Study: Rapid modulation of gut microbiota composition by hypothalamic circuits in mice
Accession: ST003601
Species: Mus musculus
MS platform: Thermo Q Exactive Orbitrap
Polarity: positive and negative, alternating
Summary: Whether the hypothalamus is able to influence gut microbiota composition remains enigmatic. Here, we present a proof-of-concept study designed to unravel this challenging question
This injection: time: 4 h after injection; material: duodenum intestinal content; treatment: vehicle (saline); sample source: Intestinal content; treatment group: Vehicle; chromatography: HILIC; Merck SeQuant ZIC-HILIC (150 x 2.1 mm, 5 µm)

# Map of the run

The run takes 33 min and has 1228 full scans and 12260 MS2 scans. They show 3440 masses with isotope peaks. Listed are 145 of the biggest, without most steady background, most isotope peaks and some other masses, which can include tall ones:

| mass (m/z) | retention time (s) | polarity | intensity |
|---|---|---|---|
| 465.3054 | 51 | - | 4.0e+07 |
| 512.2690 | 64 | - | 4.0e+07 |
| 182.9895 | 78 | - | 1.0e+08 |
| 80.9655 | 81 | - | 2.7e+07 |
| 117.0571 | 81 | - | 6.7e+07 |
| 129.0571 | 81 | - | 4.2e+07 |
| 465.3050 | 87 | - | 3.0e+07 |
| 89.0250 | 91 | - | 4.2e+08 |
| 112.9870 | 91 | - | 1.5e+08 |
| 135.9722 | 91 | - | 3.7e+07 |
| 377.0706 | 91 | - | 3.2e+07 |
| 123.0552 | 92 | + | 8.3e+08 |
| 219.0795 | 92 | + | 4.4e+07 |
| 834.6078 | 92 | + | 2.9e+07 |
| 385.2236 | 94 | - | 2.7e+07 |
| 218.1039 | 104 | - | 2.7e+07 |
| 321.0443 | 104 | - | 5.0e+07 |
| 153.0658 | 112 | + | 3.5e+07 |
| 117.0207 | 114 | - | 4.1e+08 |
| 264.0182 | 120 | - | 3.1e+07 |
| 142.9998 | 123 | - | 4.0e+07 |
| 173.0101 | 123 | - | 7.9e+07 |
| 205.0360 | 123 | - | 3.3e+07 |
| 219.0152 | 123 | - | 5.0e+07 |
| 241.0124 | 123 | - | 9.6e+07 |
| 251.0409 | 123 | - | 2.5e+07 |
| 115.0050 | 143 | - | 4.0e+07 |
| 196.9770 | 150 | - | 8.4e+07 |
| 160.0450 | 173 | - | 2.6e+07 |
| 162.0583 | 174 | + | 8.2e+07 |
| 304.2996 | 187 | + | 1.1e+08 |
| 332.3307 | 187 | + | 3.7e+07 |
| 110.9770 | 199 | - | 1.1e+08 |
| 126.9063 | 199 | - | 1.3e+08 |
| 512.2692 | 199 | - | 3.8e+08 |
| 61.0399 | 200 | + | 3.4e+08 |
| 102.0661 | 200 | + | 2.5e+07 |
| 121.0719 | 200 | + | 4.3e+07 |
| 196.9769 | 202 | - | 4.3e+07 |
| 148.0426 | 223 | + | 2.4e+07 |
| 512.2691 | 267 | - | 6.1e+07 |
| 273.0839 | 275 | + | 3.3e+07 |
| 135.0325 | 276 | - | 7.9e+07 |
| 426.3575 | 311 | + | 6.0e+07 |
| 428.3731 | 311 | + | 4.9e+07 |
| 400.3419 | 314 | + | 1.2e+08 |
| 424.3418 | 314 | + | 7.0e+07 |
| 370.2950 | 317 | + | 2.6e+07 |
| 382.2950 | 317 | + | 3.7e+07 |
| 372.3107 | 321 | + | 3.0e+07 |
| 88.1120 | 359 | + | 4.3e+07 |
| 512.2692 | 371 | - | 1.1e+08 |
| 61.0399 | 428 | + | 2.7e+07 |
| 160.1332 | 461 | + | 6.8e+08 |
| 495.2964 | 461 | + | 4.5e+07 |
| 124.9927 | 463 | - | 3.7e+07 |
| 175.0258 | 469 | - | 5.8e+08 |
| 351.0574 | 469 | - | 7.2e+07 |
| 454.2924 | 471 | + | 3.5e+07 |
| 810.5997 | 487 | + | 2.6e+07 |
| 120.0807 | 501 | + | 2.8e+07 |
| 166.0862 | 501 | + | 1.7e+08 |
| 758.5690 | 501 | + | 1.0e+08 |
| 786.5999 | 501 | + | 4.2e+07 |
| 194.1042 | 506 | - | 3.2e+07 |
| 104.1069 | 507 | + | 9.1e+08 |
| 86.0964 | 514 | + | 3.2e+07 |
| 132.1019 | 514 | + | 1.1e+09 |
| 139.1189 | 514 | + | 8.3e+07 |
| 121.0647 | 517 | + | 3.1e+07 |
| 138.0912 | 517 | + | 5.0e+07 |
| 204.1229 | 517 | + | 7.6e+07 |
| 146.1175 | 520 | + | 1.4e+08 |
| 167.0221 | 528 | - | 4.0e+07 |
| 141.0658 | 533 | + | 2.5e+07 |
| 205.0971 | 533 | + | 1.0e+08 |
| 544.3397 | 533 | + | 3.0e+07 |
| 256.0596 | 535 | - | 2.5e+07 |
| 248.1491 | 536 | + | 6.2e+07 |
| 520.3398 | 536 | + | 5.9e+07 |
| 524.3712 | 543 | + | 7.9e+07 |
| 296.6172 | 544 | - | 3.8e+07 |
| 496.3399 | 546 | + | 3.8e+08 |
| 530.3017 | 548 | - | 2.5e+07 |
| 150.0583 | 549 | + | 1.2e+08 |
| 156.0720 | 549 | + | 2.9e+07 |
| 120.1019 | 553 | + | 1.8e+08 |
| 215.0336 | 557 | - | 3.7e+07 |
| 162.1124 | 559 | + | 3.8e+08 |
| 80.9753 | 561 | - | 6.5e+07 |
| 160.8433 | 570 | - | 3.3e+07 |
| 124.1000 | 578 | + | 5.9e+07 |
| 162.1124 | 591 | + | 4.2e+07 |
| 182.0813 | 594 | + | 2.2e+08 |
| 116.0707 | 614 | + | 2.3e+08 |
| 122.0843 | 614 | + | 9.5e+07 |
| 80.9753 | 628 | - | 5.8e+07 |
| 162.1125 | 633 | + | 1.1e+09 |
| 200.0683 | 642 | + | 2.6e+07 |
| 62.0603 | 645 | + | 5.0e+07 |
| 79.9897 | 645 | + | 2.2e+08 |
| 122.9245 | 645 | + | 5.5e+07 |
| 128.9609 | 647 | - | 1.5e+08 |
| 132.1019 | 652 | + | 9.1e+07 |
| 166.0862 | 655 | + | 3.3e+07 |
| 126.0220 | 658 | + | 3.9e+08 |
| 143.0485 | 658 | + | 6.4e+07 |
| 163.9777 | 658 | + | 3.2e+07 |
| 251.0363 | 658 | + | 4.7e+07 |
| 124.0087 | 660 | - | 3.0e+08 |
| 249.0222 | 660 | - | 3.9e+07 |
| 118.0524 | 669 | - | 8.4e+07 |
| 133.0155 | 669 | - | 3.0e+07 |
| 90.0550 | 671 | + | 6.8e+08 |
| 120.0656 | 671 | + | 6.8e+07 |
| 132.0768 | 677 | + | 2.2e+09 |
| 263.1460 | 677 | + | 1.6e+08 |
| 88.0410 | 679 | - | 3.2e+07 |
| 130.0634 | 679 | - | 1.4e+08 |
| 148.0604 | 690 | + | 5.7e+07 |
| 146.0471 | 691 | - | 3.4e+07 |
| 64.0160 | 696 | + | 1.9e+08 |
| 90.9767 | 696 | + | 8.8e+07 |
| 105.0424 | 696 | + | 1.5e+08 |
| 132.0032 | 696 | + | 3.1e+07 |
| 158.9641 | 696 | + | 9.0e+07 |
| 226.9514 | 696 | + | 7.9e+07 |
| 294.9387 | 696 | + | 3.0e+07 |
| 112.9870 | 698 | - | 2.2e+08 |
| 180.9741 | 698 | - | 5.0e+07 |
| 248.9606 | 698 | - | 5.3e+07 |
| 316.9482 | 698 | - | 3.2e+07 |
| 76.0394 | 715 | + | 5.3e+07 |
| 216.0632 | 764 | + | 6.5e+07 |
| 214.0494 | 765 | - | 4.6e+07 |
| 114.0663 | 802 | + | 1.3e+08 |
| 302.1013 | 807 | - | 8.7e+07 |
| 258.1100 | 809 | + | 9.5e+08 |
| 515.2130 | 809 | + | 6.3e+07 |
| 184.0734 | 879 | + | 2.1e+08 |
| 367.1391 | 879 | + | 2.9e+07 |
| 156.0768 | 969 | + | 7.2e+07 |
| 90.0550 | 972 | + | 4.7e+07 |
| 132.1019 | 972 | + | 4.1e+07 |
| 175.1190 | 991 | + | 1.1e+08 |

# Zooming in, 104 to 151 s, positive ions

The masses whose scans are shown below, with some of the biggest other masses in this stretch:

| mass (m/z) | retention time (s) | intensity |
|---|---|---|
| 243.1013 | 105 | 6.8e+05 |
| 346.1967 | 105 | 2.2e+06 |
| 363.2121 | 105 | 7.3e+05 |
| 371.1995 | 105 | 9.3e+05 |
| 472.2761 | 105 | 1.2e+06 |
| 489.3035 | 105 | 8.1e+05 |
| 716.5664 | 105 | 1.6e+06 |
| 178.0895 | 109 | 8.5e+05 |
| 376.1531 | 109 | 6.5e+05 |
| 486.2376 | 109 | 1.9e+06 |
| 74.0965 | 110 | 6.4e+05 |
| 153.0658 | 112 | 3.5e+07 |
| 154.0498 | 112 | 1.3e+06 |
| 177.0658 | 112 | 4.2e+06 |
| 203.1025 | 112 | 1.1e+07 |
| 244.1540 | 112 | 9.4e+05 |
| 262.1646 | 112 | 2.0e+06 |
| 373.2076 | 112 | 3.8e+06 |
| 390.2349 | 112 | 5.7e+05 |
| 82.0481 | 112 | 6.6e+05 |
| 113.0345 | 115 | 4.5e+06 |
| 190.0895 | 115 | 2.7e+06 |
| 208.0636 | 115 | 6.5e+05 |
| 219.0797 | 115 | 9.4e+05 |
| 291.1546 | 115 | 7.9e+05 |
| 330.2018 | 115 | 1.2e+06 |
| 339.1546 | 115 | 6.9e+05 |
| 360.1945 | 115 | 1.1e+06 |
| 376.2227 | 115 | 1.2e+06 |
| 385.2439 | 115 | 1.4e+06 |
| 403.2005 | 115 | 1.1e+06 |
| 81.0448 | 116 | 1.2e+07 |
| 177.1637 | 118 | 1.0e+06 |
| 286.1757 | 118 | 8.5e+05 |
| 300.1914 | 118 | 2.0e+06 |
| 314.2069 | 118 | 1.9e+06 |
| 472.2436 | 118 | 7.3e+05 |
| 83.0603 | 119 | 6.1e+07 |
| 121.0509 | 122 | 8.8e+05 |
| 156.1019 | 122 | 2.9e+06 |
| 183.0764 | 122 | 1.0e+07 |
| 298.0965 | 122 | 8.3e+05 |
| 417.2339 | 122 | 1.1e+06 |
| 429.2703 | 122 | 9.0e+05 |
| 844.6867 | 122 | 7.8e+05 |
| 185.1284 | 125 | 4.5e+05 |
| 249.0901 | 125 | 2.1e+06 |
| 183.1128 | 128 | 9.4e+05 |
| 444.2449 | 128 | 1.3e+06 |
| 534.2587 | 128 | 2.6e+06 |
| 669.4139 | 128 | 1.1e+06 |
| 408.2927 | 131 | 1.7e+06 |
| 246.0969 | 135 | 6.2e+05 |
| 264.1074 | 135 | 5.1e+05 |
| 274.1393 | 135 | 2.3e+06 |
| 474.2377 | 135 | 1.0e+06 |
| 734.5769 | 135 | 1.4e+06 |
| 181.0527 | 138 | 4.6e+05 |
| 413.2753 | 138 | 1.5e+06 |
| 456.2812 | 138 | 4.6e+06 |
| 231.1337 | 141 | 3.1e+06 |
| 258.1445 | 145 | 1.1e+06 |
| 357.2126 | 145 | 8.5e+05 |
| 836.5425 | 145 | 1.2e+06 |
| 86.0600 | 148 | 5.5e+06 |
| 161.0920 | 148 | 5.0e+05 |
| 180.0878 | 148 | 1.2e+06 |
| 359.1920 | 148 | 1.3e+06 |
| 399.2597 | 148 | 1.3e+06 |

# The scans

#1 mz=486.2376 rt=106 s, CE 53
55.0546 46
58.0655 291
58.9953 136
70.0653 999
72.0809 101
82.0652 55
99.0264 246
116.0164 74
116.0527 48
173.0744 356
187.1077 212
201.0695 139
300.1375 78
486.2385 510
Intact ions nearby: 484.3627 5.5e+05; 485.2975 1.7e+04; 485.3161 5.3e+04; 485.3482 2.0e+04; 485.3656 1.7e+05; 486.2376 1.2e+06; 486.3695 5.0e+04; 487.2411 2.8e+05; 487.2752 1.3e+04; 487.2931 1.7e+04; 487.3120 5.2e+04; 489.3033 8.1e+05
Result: By mass alone: 82.0652 C5H8N+, 72.0809 C4H10N+, 70.0653 C4H8N+, 58.0655 C3H8N+. Often a marker: 70.0653 (proline immonium); isomers are possible. Formula: undetermined. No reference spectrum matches.

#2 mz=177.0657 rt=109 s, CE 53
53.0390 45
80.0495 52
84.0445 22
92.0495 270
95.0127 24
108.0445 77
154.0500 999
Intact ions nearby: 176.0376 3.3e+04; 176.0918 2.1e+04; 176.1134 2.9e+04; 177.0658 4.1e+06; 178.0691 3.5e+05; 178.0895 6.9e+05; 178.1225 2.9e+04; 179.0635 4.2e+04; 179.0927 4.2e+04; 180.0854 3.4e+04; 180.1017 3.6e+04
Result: Likely formula C9H8N2O2 ([M+H]+, ion C9H9N2O2+). Some main peaks are unassigned, so the spectrum may be mixed.

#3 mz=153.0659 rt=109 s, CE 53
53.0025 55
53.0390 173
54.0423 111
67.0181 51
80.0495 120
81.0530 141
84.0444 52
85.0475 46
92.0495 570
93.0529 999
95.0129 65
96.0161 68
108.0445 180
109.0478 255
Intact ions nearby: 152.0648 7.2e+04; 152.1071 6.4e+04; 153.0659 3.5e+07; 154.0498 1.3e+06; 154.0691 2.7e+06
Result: [M+H]+ of C7H8N2O2, probably N1-Methyl-4-pyridone-3-carboxamide, Cn1ccc(=O)c(C(N)=O)c1. Some main peaks are unassigned, so the spectrum may be mixed.

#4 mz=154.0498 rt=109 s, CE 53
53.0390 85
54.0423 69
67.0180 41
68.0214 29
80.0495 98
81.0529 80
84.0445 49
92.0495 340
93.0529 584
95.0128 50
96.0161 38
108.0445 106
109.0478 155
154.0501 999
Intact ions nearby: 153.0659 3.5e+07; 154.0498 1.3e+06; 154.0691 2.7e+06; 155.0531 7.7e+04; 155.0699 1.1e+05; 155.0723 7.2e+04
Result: Likely formula C7H7NO3 ([M+H]+, ion C7H8NO3+). The spectrum may be mixed.

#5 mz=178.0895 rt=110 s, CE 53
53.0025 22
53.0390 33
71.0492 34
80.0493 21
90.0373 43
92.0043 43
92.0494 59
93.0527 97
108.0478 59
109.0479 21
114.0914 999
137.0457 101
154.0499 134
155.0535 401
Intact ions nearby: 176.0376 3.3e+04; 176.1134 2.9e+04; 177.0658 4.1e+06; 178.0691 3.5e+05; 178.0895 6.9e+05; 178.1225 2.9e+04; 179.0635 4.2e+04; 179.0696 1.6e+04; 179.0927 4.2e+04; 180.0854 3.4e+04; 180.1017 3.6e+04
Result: Likely formula C7H15NO2S ([M+H]+, ion C7H16NO2S+).
Peak formulas, by exact mass: 90.0373 = C3H8NS+ (loss of C4H8O2); 92.0494 = C6H6N+; 108.0478 = C3H10NOS+ (loss of C4H6O); 114.0914 = C6H12NO+ (loss of CH4OS)

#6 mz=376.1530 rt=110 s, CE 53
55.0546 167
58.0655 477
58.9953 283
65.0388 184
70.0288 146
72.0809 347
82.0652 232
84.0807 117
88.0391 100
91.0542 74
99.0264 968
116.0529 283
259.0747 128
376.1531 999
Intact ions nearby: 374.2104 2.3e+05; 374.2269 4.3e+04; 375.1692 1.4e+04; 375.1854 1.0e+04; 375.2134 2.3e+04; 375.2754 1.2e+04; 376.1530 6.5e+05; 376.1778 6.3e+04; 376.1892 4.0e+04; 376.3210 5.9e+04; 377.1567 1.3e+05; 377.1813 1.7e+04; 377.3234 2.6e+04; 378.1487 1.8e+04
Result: By mass alone: 91.0542 C7H7+, 88.0391 C3H6NO2+, 84.0807 C5H10N+, 82.0652 C5H8N+, 72.0809 C4H10N+, 70.0288 C3H4NO+, 65.0388 C5H5+, 58.0655 C3H8N+, 55.0546 C4H7+. Formula candidates: C15H26N3O6S+, score 0.22. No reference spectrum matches.

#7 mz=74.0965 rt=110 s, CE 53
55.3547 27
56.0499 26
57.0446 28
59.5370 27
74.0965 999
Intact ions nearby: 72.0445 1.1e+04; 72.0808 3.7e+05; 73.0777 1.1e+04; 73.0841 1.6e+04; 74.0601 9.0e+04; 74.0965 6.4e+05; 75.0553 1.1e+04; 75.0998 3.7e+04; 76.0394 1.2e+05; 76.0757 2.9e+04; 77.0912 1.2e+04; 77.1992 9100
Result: Best ion formula, uncertain: C4H12N+.

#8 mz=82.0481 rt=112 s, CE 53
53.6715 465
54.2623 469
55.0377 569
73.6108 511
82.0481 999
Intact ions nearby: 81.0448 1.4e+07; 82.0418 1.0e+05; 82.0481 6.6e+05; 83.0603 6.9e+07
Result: Composition C4H5N2+; not identified further. The selected precursor is its M+1 isotope peak.

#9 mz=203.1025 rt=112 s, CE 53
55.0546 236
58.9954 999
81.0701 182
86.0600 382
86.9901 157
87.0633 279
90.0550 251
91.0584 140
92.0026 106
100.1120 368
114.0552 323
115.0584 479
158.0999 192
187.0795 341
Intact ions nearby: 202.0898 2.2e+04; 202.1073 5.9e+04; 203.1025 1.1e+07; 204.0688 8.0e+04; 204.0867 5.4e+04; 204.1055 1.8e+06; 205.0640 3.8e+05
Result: Best ion formula, uncertain: C8H15N2O4+. Some main peaks are unassigned, so the spectrum may be mixed.

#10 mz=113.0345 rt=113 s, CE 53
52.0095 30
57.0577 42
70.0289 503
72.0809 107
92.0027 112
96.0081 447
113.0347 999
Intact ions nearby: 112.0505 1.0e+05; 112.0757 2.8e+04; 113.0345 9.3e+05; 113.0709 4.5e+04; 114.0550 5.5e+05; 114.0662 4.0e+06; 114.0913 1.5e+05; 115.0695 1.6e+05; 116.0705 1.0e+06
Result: [M+H]+ of C4H4N2O2, probably Uracil, O=c1cc[nH]c(=O)[nH]1. Likely class: Diazines.
Possible structures for C4H4N2O2 [M+H]+ (probability): Uracil, O=c1cc[nH]c(=O)[nH]1 (0.77); something else (0.23)
Peak formulas, by exact mass: 70.0289 = C3H4NO+ (loss of HNCO); 96.0081 = C4H2NO2+ (loss of NH3); 113.0347 = C4H5N2O2+ precursor

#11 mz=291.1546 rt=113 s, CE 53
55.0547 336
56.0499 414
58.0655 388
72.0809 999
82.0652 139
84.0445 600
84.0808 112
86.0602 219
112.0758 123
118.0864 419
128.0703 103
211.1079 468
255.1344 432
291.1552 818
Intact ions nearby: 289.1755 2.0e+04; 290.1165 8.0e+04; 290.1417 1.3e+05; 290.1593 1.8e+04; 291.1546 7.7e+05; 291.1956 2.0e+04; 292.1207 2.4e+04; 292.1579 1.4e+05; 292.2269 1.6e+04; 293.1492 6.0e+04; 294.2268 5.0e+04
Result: Best ion formula, uncertain: C12H23N2O6+.
Peak formulas, by exact mass: 55.0547 = C4H7+; 56.0499 = C3H6N+; 58.0655 = C3H8N+; 72.0809 = C4H10N+; 82.0652 = C5H8N+; 84.0445 = C4H6NO+; 84.0808 = C5H10N+; 86.0602 = C4H8NO+; 112.0758 = C6H10NO+ (loss of C6H13NO5); 118.0864 = C5H12NO2+ (loss of C7H11NO4); 128.0703 = C6H10NO2+ (loss of C6H13NO4); 211.1079 = C10H15N2O3+; 255.1344 = C12H19N2O4+ (loss of 2 H2O); 291.1552 = C12H23N2O6+ precursor

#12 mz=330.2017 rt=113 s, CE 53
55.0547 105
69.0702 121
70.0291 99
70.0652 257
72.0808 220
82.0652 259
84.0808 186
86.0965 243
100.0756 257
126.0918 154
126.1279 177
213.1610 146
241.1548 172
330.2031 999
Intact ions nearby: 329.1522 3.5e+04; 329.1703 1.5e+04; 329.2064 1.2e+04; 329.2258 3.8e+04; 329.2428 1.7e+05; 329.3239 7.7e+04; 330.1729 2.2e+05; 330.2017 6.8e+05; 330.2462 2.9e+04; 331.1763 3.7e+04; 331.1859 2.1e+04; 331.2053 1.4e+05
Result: By mass alone: 126.1279 C8H16N+, 126.0918 C7H12NO+, 100.0756 C5H10NO+, 86.0965 C5H12N+, 84.0808 C5H10N+, 82.0652 C5H8N+, 72.0808 C4H10N+, 70.0652 C4H8N+, 70.0291 C3H4NO+, 69.0702 C5H9+, 55.0547 C4H7+. Often a marker: 86.0965 (leucine or isoleucine immonium), 84.0808 (lysine or pipecolate immonium), 70.0652 (proline immonium); isomers are possible. Formula candidates: C15H28N3O5+, score 0.18. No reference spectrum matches.

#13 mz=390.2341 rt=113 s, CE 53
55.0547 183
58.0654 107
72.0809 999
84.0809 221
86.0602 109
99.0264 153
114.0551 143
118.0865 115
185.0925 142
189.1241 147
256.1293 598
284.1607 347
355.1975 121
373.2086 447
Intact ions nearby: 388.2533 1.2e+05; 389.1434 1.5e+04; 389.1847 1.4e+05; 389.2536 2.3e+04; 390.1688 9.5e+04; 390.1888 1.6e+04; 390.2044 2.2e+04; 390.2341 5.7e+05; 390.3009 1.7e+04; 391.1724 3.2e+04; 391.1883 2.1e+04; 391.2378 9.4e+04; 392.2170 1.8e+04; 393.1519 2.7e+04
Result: Best ion formula, uncertain: C16H32N5O6+.
Peak formulas, by exact mass: 55.0547 = C4H7+; 58.0654 = C3H8N+; 72.0809 = C4H10N+; 84.0809 = C5H10N+; 86.0602 = C4H8NO+; 114.0551 = C5H8NO2+; 118.0865 = C5H12NO2+; 185.0925 = C8H13N2O3+; 189.1241 = C8H17N2O3+; 256.1293 = C11H18N3O4+ (loss of C5H14N2O2); 284.1607 = C13H22N3O4+ (loss of C3H10N2O2); 355.1975 = C16H27N4O5+ (loss of H2O + NH3); 373.2086 = C16H29N4O6+ (loss of NH3)

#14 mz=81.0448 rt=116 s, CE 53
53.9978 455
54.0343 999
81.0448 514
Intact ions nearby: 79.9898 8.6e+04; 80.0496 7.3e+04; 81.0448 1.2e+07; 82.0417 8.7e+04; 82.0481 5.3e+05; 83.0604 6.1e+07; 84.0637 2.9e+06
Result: Likely formula C4H4N2 ([M+H]+, ion C4H5N2+).
Possible structures for C4H4N2 [M+H]+ (probability): Pyrimidine, c1cncnc1 (0.37); Pyrazine, c1cnccn1 (0.28); Pyridazine, c1ccnnc1 (0.13); something else (0.22)
Peak formulas, by exact mass: 54.0343 = C3H4N+ (loss of HCN); 81.0448 = C4H5N2+ precursor

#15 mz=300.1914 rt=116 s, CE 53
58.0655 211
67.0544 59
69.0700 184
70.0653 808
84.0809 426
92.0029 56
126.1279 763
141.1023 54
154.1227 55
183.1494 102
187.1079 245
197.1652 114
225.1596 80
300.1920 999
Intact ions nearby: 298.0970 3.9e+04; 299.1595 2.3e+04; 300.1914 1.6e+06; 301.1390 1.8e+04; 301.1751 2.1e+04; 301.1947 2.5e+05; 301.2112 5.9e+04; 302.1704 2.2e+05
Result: Best ion formula, uncertain: C14H26N3O4+. This spectrum alone may not be enough to confirm it.
Possible structures for C14H25N3O4 [M+H]+ (probability): Ala-Pro-Ile, CCC(C)C(NC(=O)C1CCCN1C(=O)C(C)N)C(=O)O (0.21); Ala-Ile-Pro, CCC(C)C(NC(=O)C(C)N)C(=O)N1CCCC1C(=O)O (0.06); Ala-Pro-Leu, CC(C)CC(NC(=O)C1CCCN1C(=O)C(C)N)C(=O)O (0.05); Ala-Leu-Pro, CC(C)CC(NC(=O)C(C)N)C(=O)N1CCCC1C(=O)O (0.03); something else (0.65)
Peak formulas, by exact mass: 58.0655 = C3H8N+; 67.0544 = C5H7+; 69.0700 = C5H9+; 70.0653 = C4H8N+; 84.0809 = C5H10N+; 126.1279 = C8H16N+ (loss of C6H10N2O4); 141.1023 = C7H13N2O+ (loss of C7H13NO3); 154.1227 = C9H16NO+ (loss of C5H10N2O3); 183.1494 = C10H19N2O+ (loss of C4H7NO3); 187.1079 = C8H15N2O3+ (loss of C6H11NO); 197.1652 = C11H21N2O+ (loss of C3H5NO3); 225.1596 = C12H21N2O2+ (loss of C2H5NO2); 300.1920 = C14H26N3O4+ precursor

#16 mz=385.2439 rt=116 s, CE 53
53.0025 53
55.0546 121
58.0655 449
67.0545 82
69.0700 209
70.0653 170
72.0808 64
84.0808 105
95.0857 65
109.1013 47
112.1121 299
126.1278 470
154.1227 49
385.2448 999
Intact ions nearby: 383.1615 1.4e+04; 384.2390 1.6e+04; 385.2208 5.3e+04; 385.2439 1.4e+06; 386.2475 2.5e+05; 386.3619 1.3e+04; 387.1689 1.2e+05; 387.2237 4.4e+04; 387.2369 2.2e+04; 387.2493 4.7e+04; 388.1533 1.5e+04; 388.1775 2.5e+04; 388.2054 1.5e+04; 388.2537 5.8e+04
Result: By mass alone: 154.1227 C9H16NO+, 126.1278 C8H16N+, 112.1121 C7H14N+, 109.1013 C8H13+, 95.0857 C7H11+, 84.0808 C5H10N+, 72.0808 C4H10N+, 70.0653 C4H8N+, 69.0700 C5H9+, 67.0545 C5H7+, 58.0655 C3H8N+, 55.0546 C4H7+. Often a marker: 84.0808 (lysine or pipecolate immonium), 70.0653 (proline immonium); isomers are possible. Formula candidates: C18H33N4O5+, score 0.23. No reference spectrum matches.

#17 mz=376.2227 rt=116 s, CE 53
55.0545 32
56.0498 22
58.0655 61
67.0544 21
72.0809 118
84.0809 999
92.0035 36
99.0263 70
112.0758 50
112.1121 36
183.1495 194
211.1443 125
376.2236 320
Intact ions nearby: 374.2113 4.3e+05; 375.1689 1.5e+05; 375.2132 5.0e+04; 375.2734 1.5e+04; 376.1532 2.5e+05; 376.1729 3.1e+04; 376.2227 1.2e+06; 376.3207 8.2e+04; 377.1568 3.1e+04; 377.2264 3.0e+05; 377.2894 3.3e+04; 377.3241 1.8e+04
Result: Best ion formula, uncertain: C20H30N3O4+. This spectrum alone may not be enough to confirm it.
Possible structures for C20H29N3O4 [M+H]+ (probability): Ile-Phe-Pro, CCC(C)C(N)C(=O)NC(Cc1ccccc1)C(=O)N1CCCC1C(=O)O (0.10); Leu-Phe-Pro, CC(C)CC(N)C(=O)NC(Cc1ccccc1)C(=O)N1CCCC1C(=O)O (0.05); Phe-Ile-Pro, CCC(C)C(NC(=O)C(N)Cc1ccccc1)C(=O)N1CCCC1C(=O)O (0.03); something else (0.82)
Peak formulas, by exact mass: 58.0655 = C3H8N+; 72.0809 = C4H10N+; 84.0809 = C5H10N+; 112.0758 = C6H10NO+; 183.1495 = C10H19N2O+ (loss of C10H11NO3); 211.1443 = C11H19N2O2+ (loss of C9H11NO2); 376.2236 = C20H30N3O4+ precursor

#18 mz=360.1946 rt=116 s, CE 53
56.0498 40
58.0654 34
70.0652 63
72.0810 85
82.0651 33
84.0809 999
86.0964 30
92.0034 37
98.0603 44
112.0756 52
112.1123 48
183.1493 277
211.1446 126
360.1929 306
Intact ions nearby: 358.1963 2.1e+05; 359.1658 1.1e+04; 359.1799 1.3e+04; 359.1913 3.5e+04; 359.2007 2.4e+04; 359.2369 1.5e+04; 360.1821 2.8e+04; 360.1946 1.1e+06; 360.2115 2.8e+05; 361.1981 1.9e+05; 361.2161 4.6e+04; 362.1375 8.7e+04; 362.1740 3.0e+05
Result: Best ion formula, uncertain: C16H30N3O4S+. This spectrum alone may not be enough to confirm it.
Possible structures for C16H29N3O4S [M+H]+ (probability): Met-Pro-Leu, CSCCC(N)C(=O)N1CCCC1C(=O)NC(CC(C)C)C(=O)O (0.09); Met-Pro-Ile, CCC(C)C(NC(=O)C1CCCN1C(=O)C(N)CCSC)C(=O)O (0.07); something else (0.84)
Peak formulas, by exact mass: 70.0652 = C4H8N+; 72.0810 = C4H10N+; 84.0809 = C5H10N+; 98.0603 = C5H8NO+; 112.0756 = C6H10NO+; 112.1123 = C7H14N+; 183.1493 = C10H19N2O+ (loss of C6H11NO3S); 211.1446 = C11H19N2O2+ (loss of C5H11NO2S); 360.1929 = C16H30N3O4S+ precursor

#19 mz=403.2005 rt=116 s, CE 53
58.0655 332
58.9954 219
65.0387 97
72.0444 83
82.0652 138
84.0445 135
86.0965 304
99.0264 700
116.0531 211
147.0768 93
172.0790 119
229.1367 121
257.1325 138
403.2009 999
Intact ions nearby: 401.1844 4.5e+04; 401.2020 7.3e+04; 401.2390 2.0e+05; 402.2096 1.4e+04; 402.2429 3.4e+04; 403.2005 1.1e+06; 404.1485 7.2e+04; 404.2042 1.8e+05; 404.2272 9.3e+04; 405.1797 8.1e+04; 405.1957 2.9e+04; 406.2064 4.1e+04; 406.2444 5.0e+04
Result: By mass alone: 147.0768 C5H11N2O3+, 86.0965 C5H12N+, 84.0445 C4H6NO+, 82.0652 C5H8N+, 72.0444 C3H6NO+, 65.0387 C5H5+, 58.0655 C3H8N+. Often a marker: 86.0965 (leucine or isoleucine immonium), 84.0445 (glutamate or glutamine fragment); isomers are possible. Formula candidates: C17H31N4O5S+, score 0.27. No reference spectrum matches.

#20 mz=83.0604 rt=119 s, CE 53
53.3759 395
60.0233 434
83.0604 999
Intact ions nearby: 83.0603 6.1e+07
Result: Composition C4H7N2+; not identified further. This scan alone may not settle the call.

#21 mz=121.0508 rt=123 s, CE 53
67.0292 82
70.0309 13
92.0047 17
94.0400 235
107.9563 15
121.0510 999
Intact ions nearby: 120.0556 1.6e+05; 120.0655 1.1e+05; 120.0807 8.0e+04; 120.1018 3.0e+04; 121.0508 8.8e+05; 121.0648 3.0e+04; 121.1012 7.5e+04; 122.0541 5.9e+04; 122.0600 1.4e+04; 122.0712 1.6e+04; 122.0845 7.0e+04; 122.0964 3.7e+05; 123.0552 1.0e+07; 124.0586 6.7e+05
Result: Likely formula C5H4N4 ([M+H]+, ion C5H5N4+).
Possible structures for C5H4N4 [M+H]+ (probability): Purine, c1ncc2nc[nH]c2n1 (0.21); something else (0.79)
Peak formulas, by exact mass: 67.0292 = C3H3N2+ (loss of C2H2N2); 94.0400 = C4H4N3+ (loss of HCN); 121.0510 = C5H5N4+ precursor

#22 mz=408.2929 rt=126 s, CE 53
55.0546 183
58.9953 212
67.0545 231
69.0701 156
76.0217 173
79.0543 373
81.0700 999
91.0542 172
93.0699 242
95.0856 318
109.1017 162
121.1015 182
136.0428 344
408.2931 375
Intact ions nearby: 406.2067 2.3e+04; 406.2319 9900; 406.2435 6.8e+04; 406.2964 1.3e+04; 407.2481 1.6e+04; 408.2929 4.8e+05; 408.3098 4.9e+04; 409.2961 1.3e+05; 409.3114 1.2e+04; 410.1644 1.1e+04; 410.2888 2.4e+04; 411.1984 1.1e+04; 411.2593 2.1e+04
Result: Likely formula C24H41NO2S ([M+H]+, ion C24H42NO2S+). Likely class: Prenol lipids.
Possible structures for C24H41NO2S [M+H]+ (probability): COC(=O)C(N)CSCC=C(C)CCC=C(C)CCC=C(C)CCC=C(C)C (0.35); COC(=O)C(CS)NCC=C(C)CCC=C(C)CCC=C(C)CCC=C(C)C (0.04); COC(=O)C(N)CSC(C=C(C)CCC=C(C)C)CC=C(C)CCC=C(C)C (0.03); something else (0.58)
Peak formulas, by exact mass: 55.0546 = C4H7+; 58.9953 = C2H3S+; 67.0545 = C5H7+; 69.0701 = C5H9+; 76.0217 = C2H6NS+; 79.0543 = C6H7+; 81.0700 = C6H9+; 91.0542 = C7H7+; 93.0699 = C7H9+; 95.0856 = C7H11+; 109.1017 = C8H13+; 121.1015 = C9H13+; 136.0428 = C4H10NO2S+; 408.2931 = C24H42NO2S+ precursor

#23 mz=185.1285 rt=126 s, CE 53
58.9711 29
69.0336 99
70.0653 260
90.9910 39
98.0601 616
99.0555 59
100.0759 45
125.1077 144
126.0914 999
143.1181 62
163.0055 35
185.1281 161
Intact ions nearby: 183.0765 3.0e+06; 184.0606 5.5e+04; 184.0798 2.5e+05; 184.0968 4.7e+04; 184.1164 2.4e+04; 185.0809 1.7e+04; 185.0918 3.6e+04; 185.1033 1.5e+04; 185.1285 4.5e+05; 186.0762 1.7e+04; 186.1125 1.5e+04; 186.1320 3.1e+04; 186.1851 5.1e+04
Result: Composition C9H17N2O2+; not identified further.
Peak formulas, by exact mass: 69.0336 = C4H5O+ (loss of C5H12N2O); 70.0653 = C4H8N+ (loss of C5H9NO2); 98.0601 = C5H8NO+ (loss of C4H9NO); 99.0555 = C4H7N2O+ (loss of C5H10O); 100.0759 = C5H10NO+ (loss of C4H7NO); 125.1077 = C7H13N2+ (loss of C2H4O2); 126.0914 = C7H12NO+ (loss of C2H5NO); 143.1181 = C7H15N2O+ (loss of C2H2O); 185.1281 = C9H17N2O2+ precursor

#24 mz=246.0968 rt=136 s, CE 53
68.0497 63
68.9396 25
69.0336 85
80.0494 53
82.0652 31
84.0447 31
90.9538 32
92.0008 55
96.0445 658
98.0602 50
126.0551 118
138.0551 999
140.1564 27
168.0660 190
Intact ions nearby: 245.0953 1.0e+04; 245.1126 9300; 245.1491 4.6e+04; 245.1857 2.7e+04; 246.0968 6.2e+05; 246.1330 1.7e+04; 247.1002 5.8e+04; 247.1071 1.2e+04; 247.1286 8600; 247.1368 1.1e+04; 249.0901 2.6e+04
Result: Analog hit: N-Acetyl-D-Mannosamine | CC(=O)NC(C=O)C(O)C(O)C(O)CO | [M+H-H2O]+ | delta +42.0106 | +C2H2O. That gives C10H16NO6+. The scaffold is a hypothesis.
Peak formulas, by exact mass: 68.0497 = C4H6N+ (loss of C6H10O6); 69.0336 = C4H5O+ (loss of C6H11NO5); 80.0494 = C5H6N+ (loss of C5H10O6); 82.0652 = C5H8N+ (loss of C5H8O6); 84.0447 = C4H6NO+ (loss of C6H10O5); 96.0445 = C5H6NO+ (loss of C5H10O5); 98.0602 = C5H8NO+ (loss of C5H8O5); 126.0551 = C6H8NO2+ (loss of C4H8O4); 138.0551 = C7H8NO2+ (loss of C3H8O4); 168.0660 = C8H10NO3+ (loss of C2H6O3)

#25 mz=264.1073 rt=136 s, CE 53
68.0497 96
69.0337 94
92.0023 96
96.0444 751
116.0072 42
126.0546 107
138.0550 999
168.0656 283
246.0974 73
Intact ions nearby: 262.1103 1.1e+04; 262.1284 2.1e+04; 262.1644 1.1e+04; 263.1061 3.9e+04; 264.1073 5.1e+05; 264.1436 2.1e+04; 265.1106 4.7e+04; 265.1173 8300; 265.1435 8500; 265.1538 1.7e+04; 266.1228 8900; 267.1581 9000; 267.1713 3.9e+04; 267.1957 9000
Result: Best ion formula, uncertain: C10H18NO7+.
Possible structures for C10H17NO7 [M+H]+ (probability): CC(=O)NC1C(O)OC(CO)C(OC(C)=O)C1O (0.22); CC(=O)NC1C(O)OC(COC(C)=O)C(O)C1O (0.14); CC(=O)NC1C(OCC=O)OC(CO)C(O)C1O (0.11); something else (0.53)
Peak formulas, by exact mass: 68.0497 = C4H6N+ (loss of C6H12O7); 69.0337 = C4H5O+ (loss of C6H13NO6); 96.0444 = C5H6NO+ (loss of C5H12O6); 126.0546 = C6H8NO2+ (loss of C4H10O5); 138.0550 = C7H8NO2+; 168.0656 = C8H10NO3+; 246.0974 = C10H16NO6+ (loss of H2O)

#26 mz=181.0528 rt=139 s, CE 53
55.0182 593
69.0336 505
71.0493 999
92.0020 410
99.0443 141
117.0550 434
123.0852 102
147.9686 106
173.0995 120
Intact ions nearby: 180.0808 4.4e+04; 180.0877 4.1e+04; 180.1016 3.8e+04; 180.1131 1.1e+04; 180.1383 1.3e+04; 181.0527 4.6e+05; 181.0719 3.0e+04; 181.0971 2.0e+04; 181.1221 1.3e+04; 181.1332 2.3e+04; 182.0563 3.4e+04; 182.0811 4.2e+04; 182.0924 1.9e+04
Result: Formula candidates: C6H13O4S+, score 0.85. The first would be C6H12O4S as [M+H]+. Assuming C6H13O4S+: assigned ions: 117.0550 C5H9O3+, 99.0443 C5H7O2+, 71.0493 C4H7O+, 69.0336 C4H5O+, 55.0182 C3H3O+. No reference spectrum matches.

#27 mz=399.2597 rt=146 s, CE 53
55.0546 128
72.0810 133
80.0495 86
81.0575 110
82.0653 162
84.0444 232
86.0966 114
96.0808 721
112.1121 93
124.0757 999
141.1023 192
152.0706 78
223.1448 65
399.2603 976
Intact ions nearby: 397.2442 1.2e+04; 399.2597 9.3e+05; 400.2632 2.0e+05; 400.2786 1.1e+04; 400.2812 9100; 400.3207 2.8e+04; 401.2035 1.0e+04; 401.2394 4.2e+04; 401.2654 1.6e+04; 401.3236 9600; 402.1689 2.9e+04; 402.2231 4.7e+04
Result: C19H35N4O5+ fits the precursor's mass; [M+H]+ of C19H34N4O5. Structure not assigned.
Peak formulas, by exact mass: 55.0546 = C4H7+; 72.0810 = C4H10N+; 80.0495 = C5H6N+; 82.0653 = C5H8N+; 84.0444 = C4H6NO+; 86.0966 = C5H12N+; 96.0808 = C6H10N+; 112.1121 = C7H14N+; 124.0757 = C7H10NO+; 141.1023 = C7H13N2O+; 152.0706 = C8H10NO2+; 223.1448 = C12H19N2O2+ (loss of C7H16N2O3); 399.2603 = C19H35N4O5+ precursor

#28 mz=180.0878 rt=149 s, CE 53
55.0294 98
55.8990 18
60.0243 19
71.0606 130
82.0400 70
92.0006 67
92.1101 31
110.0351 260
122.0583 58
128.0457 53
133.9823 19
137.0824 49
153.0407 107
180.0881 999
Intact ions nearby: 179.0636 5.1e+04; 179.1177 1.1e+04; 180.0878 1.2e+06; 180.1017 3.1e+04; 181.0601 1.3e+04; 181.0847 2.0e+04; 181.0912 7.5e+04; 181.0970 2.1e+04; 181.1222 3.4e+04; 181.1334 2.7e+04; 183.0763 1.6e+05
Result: Likely formula C7H9N5O ([M+H]+, ion C7H10N5O+).
Possible structures for C7H9N5O [M+H]+ (probability): CN(C)c1nc2nc[nH]c2c(=O)[nH]1 (0.46); something else (0.54)
Peak formulas, by exact mass: 55.0294 = C2H3N2+ (loss of C5H7N3O); 71.0606 = C3H7N2+ (loss of C4H3N3O); 82.0400 = C3H4N3+ (loss of C4H6N2O); 92.0006 = C4N2O+•; 110.0351 = C4H4N3O+ (loss of C3H6N2); 122.0583 = C5H6N4+•; 137.0824 = C6H9N4+ (loss of HNCO); 180.0881 = C7H10N5O+ precursor

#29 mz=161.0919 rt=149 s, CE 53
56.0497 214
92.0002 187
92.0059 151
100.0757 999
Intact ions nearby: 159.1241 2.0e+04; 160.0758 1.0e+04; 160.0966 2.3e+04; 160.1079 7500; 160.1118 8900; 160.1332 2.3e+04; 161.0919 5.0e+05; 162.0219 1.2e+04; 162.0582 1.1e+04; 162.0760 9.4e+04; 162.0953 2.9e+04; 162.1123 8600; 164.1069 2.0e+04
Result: Composition C6H13N2O3+; not identified further. May be an in-source fragment.
Peak formulas, by exact mass: 56.0497 = C3H6N+ (loss of C3H7NO3); 100.0757 = C5H10NO+ (loss of CH3NO2)

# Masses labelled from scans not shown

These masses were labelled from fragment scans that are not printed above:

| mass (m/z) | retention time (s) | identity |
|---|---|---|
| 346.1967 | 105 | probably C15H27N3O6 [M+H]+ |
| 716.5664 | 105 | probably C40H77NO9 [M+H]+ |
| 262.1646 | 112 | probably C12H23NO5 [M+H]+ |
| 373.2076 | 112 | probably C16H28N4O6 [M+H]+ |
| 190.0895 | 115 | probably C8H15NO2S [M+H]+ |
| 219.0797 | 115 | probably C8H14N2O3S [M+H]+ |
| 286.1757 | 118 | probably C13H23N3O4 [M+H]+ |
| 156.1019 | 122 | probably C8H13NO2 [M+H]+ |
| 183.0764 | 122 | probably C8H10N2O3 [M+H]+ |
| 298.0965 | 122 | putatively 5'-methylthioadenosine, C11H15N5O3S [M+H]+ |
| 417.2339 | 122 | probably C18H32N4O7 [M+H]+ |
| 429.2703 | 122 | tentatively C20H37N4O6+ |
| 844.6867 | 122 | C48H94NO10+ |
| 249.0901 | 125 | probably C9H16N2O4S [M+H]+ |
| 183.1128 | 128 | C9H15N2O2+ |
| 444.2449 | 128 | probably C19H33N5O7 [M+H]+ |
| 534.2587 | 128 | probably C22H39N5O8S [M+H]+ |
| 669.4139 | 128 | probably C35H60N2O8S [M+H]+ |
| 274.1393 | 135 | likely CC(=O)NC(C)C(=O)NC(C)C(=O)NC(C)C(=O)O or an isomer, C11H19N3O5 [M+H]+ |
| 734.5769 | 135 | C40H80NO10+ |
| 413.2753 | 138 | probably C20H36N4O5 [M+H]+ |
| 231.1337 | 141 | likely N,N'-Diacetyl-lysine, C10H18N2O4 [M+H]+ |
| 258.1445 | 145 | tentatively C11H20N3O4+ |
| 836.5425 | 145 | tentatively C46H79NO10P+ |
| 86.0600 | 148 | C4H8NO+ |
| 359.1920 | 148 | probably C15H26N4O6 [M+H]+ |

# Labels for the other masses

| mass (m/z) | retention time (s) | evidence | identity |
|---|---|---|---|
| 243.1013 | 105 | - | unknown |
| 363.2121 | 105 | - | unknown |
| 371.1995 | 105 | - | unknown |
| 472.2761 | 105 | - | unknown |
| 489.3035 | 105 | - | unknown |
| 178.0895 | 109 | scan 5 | probably C7H15NO2S [M+H]+ |
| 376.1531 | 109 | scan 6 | unknown |
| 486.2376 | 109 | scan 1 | unknown |
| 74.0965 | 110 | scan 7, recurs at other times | tentatively C4H12N+ (perhaps background, or a peak's tail) |
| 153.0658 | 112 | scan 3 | likely N1-Methyl-4-pyridone-3-carboxamide, C7H8N2O2 [M+H]+ (the spectrum may be mixed) |
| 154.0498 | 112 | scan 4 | probably C7H7NO3 [M+H]+ (the spectrum may be mixed) |
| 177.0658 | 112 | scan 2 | probably C9H8N2O2 [M+H]+ (the spectrum may be mixed) |
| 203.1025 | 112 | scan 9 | tentatively C8H15N2O4+ (the spectrum may be mixed) |
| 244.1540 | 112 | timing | probably [M+H-H2O]+ of the molecule that gives 262.1646 (C12H23NO5) |
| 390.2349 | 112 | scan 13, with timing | probably [M+NH4]+ of the molecule that gives 373.2076 (C16H28N4O6) |
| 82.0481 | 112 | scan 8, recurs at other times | perhaps an isotope peak of C4H5N2+ (perhaps background, or a peak's tail) |
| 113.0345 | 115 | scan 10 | likely Uracil, C4H4N2O2 [M+H]+ |
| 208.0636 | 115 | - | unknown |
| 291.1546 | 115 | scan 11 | tentatively C12H23N2O6+ |
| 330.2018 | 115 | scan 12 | unknown |
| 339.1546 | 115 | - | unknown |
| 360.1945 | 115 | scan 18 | tentatively C16H30N3O4S+ |
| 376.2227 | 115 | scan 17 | tentatively C20H30N3O4+ |
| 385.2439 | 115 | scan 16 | unknown |
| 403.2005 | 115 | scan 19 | unknown |
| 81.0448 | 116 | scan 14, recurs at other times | probably C4H4N2 [M+H]+ (perhaps background, or a peak's tail) |
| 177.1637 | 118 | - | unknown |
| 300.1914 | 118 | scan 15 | tentatively C14H26N3O4+ |
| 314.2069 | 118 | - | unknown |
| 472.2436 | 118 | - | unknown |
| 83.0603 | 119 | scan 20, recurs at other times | probably C4H7N2+ (perhaps background, or a peak's tail) |
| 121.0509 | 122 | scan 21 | probably C5H4N4 [M+H]+ |
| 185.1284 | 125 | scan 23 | C9H17N2O2+ |
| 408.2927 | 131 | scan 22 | probably C24H41NO2S [M+H]+ |
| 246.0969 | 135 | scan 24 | C10H16NO6+ |
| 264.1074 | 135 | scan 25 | tentatively C10H18NO7+ |
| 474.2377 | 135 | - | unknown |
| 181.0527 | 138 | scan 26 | unknown |
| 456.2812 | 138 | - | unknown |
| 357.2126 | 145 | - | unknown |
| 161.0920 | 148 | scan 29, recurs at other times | C6H13N2O3+ (perhaps background, or a peak's tail) |
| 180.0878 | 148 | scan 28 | probably C7H9N5O [M+H]+ |
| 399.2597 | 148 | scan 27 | probably C19H34N4O5 [M+H]+ |

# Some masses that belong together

- At 112 s, 2 masses probably come from one molecule, C16H28N4O6: 373.2076 [M+H]+ and 390.2349 [M+NH4]+.
- At 112 s, 2 masses probably come from one molecule, C12H23NO5: 262.1646 [M+H]+ and 244.1540 [M+H-H2O]+.